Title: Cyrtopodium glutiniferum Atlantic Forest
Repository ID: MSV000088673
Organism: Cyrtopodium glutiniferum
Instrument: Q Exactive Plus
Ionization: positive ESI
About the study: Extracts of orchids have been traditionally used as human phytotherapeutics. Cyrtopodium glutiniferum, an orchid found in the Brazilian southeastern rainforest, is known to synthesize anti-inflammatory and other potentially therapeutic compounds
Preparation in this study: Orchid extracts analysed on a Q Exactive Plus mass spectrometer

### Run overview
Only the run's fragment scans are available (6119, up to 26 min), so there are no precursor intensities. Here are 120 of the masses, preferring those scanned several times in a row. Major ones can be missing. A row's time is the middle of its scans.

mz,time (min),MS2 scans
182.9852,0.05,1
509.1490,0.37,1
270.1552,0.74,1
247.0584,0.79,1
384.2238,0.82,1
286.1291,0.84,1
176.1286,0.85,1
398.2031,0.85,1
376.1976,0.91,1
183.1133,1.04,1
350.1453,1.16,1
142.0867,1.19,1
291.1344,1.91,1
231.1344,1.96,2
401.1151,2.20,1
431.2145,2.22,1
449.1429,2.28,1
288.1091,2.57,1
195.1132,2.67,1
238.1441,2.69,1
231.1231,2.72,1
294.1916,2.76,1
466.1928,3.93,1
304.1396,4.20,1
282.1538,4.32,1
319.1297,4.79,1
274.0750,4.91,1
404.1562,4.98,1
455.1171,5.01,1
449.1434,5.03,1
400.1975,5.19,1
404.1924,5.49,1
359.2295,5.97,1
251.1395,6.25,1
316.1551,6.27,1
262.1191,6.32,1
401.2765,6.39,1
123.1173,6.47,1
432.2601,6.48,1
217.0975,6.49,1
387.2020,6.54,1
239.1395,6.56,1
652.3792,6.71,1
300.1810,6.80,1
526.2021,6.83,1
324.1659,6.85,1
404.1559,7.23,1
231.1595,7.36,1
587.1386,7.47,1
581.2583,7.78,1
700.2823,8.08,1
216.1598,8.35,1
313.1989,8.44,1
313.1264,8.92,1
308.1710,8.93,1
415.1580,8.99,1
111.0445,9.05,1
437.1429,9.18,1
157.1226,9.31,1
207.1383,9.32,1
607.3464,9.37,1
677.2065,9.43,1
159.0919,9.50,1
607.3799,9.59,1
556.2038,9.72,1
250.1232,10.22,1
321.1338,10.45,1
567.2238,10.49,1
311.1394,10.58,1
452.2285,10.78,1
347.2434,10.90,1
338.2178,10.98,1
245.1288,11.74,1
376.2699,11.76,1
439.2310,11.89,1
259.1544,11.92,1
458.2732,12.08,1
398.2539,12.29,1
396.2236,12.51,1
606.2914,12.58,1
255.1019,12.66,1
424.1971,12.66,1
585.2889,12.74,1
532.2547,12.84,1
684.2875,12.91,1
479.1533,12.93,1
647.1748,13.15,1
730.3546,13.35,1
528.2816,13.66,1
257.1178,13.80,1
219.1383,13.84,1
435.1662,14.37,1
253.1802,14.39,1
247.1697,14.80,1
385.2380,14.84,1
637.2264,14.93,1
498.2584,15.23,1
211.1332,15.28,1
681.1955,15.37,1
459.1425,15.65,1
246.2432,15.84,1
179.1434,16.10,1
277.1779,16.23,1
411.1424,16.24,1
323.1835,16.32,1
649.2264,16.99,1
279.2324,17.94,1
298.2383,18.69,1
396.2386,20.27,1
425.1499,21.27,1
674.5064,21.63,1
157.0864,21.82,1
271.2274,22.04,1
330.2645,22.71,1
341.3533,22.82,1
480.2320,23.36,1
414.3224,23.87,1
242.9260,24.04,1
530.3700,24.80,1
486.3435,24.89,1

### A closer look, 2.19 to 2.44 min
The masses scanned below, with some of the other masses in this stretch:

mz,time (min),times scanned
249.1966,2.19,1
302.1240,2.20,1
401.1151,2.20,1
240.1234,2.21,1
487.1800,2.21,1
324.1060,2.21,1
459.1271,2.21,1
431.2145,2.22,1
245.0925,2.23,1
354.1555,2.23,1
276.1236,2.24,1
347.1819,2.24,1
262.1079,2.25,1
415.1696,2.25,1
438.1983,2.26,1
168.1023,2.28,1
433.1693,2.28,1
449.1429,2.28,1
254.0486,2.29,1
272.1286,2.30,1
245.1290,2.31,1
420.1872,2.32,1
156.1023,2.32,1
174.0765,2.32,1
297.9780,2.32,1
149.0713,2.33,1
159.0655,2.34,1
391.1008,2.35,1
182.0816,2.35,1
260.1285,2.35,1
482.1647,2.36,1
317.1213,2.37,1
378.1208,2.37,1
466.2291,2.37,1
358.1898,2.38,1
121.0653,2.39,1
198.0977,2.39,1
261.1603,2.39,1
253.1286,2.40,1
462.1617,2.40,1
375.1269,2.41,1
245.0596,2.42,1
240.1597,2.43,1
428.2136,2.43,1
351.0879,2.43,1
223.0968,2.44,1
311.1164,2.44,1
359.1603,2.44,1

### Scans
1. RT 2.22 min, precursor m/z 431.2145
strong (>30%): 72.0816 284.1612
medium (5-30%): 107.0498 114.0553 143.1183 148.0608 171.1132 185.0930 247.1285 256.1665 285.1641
Ion C18H31N4O8+, likely [M+H]+ of C18H30N4O8; structure open. Class: Carboxylic acids and derivatives.
Annotated peaks: 284.1612 C13H22N3O4+; 256.1665 C12H22N3O3+; 185.0930 C8H13N2O3+; 171.1132 C8H15N2O2+; 148.0608 C5H10NO4+; 143.1183 C7H15N2O+; 114.0553 C5H8NO2+; 107.0498 C7H7O+; 72.0816 C4H10N+
Possible structures for C18H30N4O8 [M+H]+ (probability): CC(=O)NC(C)C(=O)NC(C)C(=O)NC(C(=O)NC(CCC(=O)O)C(=O)O)C(C)C (in silico) (19%); something else (81%)

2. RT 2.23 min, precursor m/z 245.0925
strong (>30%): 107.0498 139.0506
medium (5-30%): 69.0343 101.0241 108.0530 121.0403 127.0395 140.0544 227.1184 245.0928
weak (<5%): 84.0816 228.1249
Ion C13H13N2O3+, likely [M+H]+ of C13H12N2O3; structure open.
Annotated peaks: 245.0928 precursor; 139.0506 C6H7N2O2+; 127.0395 C6H7O3+; 121.0403 C6H5N2O+; 107.0498 C7H7O+; 101.0241 C4H5O3+; 69.0343 C4H5O+

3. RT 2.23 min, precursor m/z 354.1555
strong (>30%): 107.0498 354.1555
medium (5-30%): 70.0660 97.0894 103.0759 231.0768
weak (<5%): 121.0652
Best ion formula, uncertain: C17H24NO7+.
Annotated peaks: 354.1555 precursor; 121.0652 C8H9O+; 107.0498 C7H7O+; 103.0759 C5H11O2+; 70.0660 C4H8N+

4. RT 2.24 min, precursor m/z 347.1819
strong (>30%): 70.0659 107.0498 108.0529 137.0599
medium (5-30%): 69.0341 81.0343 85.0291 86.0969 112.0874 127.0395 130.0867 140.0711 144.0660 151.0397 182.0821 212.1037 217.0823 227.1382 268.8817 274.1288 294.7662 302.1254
Best ion formula, uncertain: C15H27N2O7+. Another ion of the same compound would help confirm this.
Annotated peaks: 302.1254 C13H20NO7+ (C2H7N lost); 217.0823 C8H13N2O5+; 182.0821 C9H12NO3+; 151.0397 C8H7O3+; 144.0660 C6H10NO3+; 140.0711 C7H10NO2+; 137.0599 C8H9O2+; 130.0867 C6H12NO2+; 127.0395 C6H7O3+; 107.0498 C7H7O+; 86.0969 C5H12N+; 85.0291 C4H5O2+; 81.0343 C5H5O+; 70.0659 C4H8N+; 69.0341 C4H5O+

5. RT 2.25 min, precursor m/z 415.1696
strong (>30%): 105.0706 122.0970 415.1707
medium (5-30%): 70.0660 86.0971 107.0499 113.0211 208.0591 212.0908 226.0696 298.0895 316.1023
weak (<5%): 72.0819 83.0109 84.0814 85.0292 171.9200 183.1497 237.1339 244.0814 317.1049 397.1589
Mass differences fit C8H13NO5 to 212.0908. Low-mass fragments fit 122.0970 C8H12N+, 107.0499 C7H7O+, 105.0706 C8H9+, 86.0971 C5H12N+, 85.0292 C4H5O2+, 84.0814 C5H10N+, 70.0660 C4H8N+. Formula candidates: C16H28N2NaO9+, score 0.16. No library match.

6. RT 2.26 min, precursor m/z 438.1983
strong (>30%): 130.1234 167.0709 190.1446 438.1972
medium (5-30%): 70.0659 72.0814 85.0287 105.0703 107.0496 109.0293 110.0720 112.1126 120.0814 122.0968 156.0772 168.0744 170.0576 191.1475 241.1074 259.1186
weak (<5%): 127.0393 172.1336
Best ion formula, uncertain: C18H32NO11+. Another ion of the same compound would help confirm this.
Annotated peaks: 438.1972 precursor; 259.1186 C12H19O6+; 241.1074 C12H17O5+; 190.1446 C9H20NO3+; 172.1336 C9H18NO2+; 170.0576 C8H10O4+•; 167.0709 C9H11O3+; 130.1234 C7H16NO+; 127.0393 C6H7O3+; 122.0968 C8H12N+; 120.0814 C8H10N+; 112.1126 C7H14N+; 109.0293 C6H5O2+; 107.0496 C7H7O+; 105.0703 C8H9+; 85.0287 C4H5O2+; 72.0814 C4H10N+; 70.0659 C4H8N+

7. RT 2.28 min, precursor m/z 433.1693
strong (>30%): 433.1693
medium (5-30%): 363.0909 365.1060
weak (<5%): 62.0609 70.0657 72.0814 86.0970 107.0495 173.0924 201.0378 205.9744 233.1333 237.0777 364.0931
Low-mass fragments fit 107.0495 C7H7O+, 86.0970 C5H12N+, 72.0814 C4H10N+, 70.0657 C4H8N+. Formula: undetermined. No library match.

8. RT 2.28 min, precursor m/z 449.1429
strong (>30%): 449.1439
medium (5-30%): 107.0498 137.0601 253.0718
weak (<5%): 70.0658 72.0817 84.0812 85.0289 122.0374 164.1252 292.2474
Low-mass fragments fit 107.0498 C7H7O+, 85.0289 C4H5O2+, 84.0812 C5H10N+, 70.0658 C4H8N+. Formula: undetermined. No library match.

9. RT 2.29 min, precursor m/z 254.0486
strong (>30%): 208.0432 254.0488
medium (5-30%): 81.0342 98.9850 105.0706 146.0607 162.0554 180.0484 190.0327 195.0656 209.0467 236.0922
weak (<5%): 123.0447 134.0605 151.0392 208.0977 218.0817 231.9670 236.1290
Ion C11H12NO4S+, likely [M+H]+ of C11H11NO4S; structure open.
Annotated peaks: 254.0488 precursor; 208.0432 C10H10NO2S+ (CH2O2 lost); 195.0656 C10H11O4+ (CHNS lost); 190.0327 C10H8NOS+ (CH2O2 + H2O lost); 180.0484 C9H10NOS+ (C2H2O3 lost); 162.0554 C9H8NO2+ (C2H4O2S lost); 151.0392 C8H7O3+; 146.0607 C9H8NO+; 134.0605 C8H8NO+; 123.0447 C7H7O2+; 105.0706 C8H9+; 81.0342 C5H5O+

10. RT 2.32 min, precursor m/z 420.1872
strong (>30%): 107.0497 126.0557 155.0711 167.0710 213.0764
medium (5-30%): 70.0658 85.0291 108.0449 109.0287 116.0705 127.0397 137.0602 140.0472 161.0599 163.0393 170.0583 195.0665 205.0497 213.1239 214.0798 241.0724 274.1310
Best ion formula, uncertain: C18H30NO10+.
Annotated peaks: 274.1310 C12H20NO6+; 241.0724 C11H13O6+; 213.0764 C10H13O5+; 195.0665 C10H11O4+; 167.0710 C9H11O3+; 163.0393 C9H7O3+; 161.0599 C10H9O2+; 155.0711 C8H11O3+; 140.0472 C7H8O3+•; 137.0602 C8H9O2+; 127.0397 C6H7O3+; 109.0287 C6H5O2+; 107.0497 C7H7O+; 85.0291 C4H5O2+

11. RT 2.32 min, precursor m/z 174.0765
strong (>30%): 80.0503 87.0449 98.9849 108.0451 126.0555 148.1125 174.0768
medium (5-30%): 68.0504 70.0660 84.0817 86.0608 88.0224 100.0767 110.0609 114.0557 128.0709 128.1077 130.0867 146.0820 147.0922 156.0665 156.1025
Best ion formula, uncertain: C7H12NO4+.
Annotated peaks: 174.0768 precursor; 156.0665 C7H10NO3+ (H2O lost); 146.0820 C6H12NO3+ (CO lost); 130.0867 C6H12NO2+ (CO2 lost); 128.0709 C6H10NO2+ (CH2O2 lost); 126.0555 C6H8NO2+ (CH4O2 lost); 114.0557 C5H8NO2+ (C2H4O2 lost); 110.0609 C6H8NO+ (CH2O2 + H2O lost); 108.0451 C6H6NO+; 100.0767 C5H10NO+ (C2H2O3 lost); 87.0449 C4H7O2+ (C3H5NO2 lost); 86.0608 C4H8NO+ (C3H4O3 lost); 84.0817 C5H10N+ (C2H2O4 lost); 80.0503 C5H6N+ (C2H6O4 lost); 70.0660 C4H8N+; 68.0504 C4H6N+

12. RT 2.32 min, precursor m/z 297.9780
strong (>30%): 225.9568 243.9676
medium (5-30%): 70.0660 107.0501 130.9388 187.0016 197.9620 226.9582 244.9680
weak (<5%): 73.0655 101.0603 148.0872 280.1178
Low-mass fragments fit 70.0660 C4H8N+. Formula: undetermined. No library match.

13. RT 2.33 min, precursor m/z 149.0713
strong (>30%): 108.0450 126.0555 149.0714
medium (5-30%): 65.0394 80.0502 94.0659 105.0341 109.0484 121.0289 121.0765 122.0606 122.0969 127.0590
Best ion formula, uncertain: C8H9N2O+.

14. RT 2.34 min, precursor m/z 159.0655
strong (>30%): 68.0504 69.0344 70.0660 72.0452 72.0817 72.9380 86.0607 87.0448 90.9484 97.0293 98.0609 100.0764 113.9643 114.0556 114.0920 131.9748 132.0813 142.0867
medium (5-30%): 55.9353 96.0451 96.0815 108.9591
Low-mass fragments fit 114.0556 C5H8NO2+, 98.0609 C5H8NO+, 97.0293 C5H5O2+, 96.0815 C6H10N+, 96.0451 C5H6NO+, 87.0448 C4H7O2+, 86.0607 C4H8NO+, 69.0344 C4H5O+, 68.0504 C4H6N+. Formula: undetermined. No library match.

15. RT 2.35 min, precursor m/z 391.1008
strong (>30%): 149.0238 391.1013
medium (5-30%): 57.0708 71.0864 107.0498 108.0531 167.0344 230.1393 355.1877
Low-mass fragments fit 149.0238 C8H5O3+, 107.0498 C7H7O+, 71.0864 C5H11+. Formula: undetermined. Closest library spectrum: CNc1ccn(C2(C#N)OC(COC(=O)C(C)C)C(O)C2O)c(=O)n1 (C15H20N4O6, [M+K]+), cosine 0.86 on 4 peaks; too weak to name it.

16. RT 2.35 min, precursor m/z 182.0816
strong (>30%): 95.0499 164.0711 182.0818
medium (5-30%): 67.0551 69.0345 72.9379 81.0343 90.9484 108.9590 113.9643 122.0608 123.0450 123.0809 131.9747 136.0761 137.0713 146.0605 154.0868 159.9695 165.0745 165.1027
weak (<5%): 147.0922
Ion C9H12NO3+, likely [M+H]+ of C9H11NO3; structure open.
Annotated peaks: 182.0818 precursor; 164.0711 C9H10NO2+ (H2O lost); 154.0868 C8H12NO2+ (CO lost); 146.0605 C9H8NO+ (2 H2O lost); 136.0761 C8H10NO+ (CH2O2 lost); 123.0809 C8H11O+ (CHNO2 lost); 123.0450 C7H7O2+ (C2H5NO lost); 122.0608 C7H8NO+ (C2H4O2 lost); 95.0499 C6H7O+ (C3H5NO2 lost); 81.0343 C5H5O+; 69.0345 C4H5O+; 67.0551 C5H7+

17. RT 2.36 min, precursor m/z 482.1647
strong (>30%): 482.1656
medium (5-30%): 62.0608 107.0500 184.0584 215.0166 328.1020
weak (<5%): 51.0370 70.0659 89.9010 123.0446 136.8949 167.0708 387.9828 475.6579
Low-mass fragments fit 123.0446 C7H7O2+, 107.0500 C7H7O+, 70.0659 C4H8N+, 62.0608 C2H8NO+. Formula: undetermined. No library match.

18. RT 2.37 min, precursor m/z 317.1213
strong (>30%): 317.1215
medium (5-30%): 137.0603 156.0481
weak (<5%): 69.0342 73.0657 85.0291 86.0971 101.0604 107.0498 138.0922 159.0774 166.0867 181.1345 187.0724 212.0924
Best ion formula, uncertain: C12H22NaO8+. This spectrum alone may not be enough to confirm it.

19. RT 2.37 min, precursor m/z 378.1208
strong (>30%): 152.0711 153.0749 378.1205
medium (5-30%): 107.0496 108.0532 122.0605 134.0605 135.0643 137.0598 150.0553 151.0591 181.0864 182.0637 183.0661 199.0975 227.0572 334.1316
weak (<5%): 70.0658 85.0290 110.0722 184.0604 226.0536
Mass differences fit CO2 to 334.1316. Low-mass fragments fit 152.0711 C8H10NO2+, 134.0605 C8H8NO+, 122.0605 C7H8NO+, 110.0722 C5H8N3+, 107.0496 C7H7O+, 85.0290 C4H5O2+, 70.0658 C4H8N+. Formula: undetermined. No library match.

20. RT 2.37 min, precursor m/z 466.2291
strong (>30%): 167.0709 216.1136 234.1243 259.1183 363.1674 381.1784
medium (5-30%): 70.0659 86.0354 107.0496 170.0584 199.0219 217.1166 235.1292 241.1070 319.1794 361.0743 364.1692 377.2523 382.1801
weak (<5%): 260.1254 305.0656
Low-mass fragments fit 107.0496 C7H7O+, 70.0659 C4H8N+. Formula: undetermined. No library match.

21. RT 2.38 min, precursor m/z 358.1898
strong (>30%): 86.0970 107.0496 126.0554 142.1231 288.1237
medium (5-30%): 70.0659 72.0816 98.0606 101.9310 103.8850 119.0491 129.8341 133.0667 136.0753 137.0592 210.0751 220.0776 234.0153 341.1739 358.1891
Low-mass fragments fit 142.1231 C8H16NO+, 126.0554 C6H8NO2+, 107.0496 C7H7O+, 98.0606 C5H8NO+, 86.0970 C5H12N+, 72.0816 C4H10N+, 70.0659 C4H8N+. Formula: undetermined. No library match.

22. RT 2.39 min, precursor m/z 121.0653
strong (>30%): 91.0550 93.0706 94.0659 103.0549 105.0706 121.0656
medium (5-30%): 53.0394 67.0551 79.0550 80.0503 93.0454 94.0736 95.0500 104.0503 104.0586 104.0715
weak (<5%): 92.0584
The ion is C8H9O+.
Annotated peaks: 121.0656 precursor; 103.0549 C8H7+ (H2O lost); 95.0500 C6H7O+ (C2H2 lost); 93.0706 C7H9+ (CO lost); 91.0550 C7H7+ (CH2O lost); 79.0550 C6H7+ (C2H2O lost); 67.0551 C5H7+ (C3H2O lost); 53.0394 C4H5+ (C4H4O lost)

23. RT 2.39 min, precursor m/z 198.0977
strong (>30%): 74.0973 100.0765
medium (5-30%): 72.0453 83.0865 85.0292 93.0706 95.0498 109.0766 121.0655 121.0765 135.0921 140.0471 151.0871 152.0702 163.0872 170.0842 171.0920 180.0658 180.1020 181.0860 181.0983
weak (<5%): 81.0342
Best ion formula, uncertain: C6H16NO6+.

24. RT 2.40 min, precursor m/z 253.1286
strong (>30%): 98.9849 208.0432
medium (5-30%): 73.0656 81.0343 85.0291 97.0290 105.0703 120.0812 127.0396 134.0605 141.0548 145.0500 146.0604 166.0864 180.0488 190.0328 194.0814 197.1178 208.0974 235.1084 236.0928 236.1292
Best ion formula, uncertain: C10H21O7+. This spectrum alone may not be enough to confirm it. Some main peaks are unassigned, so the spectrum may be mixed.

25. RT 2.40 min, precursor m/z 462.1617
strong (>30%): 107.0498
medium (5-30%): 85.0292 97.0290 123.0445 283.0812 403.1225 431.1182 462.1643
Best ion formula, uncertain: C19H28NO12+.
Annotated peaks: 462.1643 precursor; 123.0445 C7H7O2+; 107.0498 C7H7O+; 97.0290 C5H5O2+; 85.0292 C4H5O2+

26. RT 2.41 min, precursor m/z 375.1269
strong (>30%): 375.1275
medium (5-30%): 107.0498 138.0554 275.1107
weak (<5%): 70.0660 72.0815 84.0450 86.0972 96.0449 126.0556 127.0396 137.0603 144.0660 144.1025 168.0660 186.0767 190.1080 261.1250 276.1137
Low-mass fragments fit 168.0660 C8H10NO3+, 144.1025 C7H14NO2+, 144.0660 C6H10NO3+, 138.0554 C7H8NO2+, 127.0396 C6H7O3+, 126.0556 C6H8NO2+, 107.0498 C7H7O+, 96.0449 C5H6NO+, 86.0972 C5H12N+, 84.0450 C4H6NO+, 72.0815 C4H10N+, 70.0660 C4H8N+. Formula: undetermined. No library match.

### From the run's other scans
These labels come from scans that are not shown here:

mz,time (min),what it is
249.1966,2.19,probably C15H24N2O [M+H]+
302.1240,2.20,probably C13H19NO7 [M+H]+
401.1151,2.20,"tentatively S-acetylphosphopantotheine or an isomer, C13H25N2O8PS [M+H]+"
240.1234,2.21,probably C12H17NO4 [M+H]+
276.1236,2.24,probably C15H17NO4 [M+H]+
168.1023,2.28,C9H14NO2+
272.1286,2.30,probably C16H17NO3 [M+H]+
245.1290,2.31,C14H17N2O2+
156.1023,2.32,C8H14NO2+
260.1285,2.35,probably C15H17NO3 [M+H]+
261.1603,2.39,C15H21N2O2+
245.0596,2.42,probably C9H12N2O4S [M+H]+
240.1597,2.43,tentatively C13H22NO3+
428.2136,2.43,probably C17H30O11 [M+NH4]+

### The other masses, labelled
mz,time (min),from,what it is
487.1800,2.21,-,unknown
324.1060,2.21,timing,probably [M+Na]+ of the molecule that gives 302.1240 (C13H19NO7)
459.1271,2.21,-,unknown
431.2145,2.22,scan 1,probably C18H30N4O8 [M+H]+
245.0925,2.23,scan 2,probably C13H12N2O3 [M+H]+
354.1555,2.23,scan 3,tentatively C17H24NO7+
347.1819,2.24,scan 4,tentatively C15H27N2O7+
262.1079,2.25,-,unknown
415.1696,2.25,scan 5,unknown
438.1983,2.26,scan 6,tentatively C18H32NO11+
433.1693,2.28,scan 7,unknown
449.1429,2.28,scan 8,unknown
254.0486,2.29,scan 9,probably C11H11NO4S [M+H]+
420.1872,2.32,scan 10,tentatively C18H30NO10+
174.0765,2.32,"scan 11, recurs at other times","tentatively C7H12NO4+ (perhaps background, or a peak's tail)"
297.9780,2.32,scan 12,unknown
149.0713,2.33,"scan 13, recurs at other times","tentatively C8H9N2O+ (perhaps background, or a peak's tail)"
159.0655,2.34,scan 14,unknown
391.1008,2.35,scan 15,unknown
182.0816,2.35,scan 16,probably C9H11NO3 [M+H]+
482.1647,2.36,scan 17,unknown
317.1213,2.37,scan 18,tentatively C12H22NaO8+
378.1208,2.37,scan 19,unknown
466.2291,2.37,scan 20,unknown
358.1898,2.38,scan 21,unknown
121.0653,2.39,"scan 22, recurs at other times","C8H9O+ (perhaps background, or a peak's tail)"
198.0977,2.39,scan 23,tentatively C6H16NO6+
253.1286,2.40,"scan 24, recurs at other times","tentatively C10H21O7+ (the spectrum may be mixed) (perhaps background, or a peak's tail)"
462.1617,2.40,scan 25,tentatively C19H28NO12+
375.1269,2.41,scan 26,unknown
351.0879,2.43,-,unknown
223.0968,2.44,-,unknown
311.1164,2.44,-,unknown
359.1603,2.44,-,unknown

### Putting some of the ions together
- At 2.20 min, 2 masses probably come from one molecule, C13H19NO7: 302.1240 [M+H]+ and 324.1060 [M+Na]+.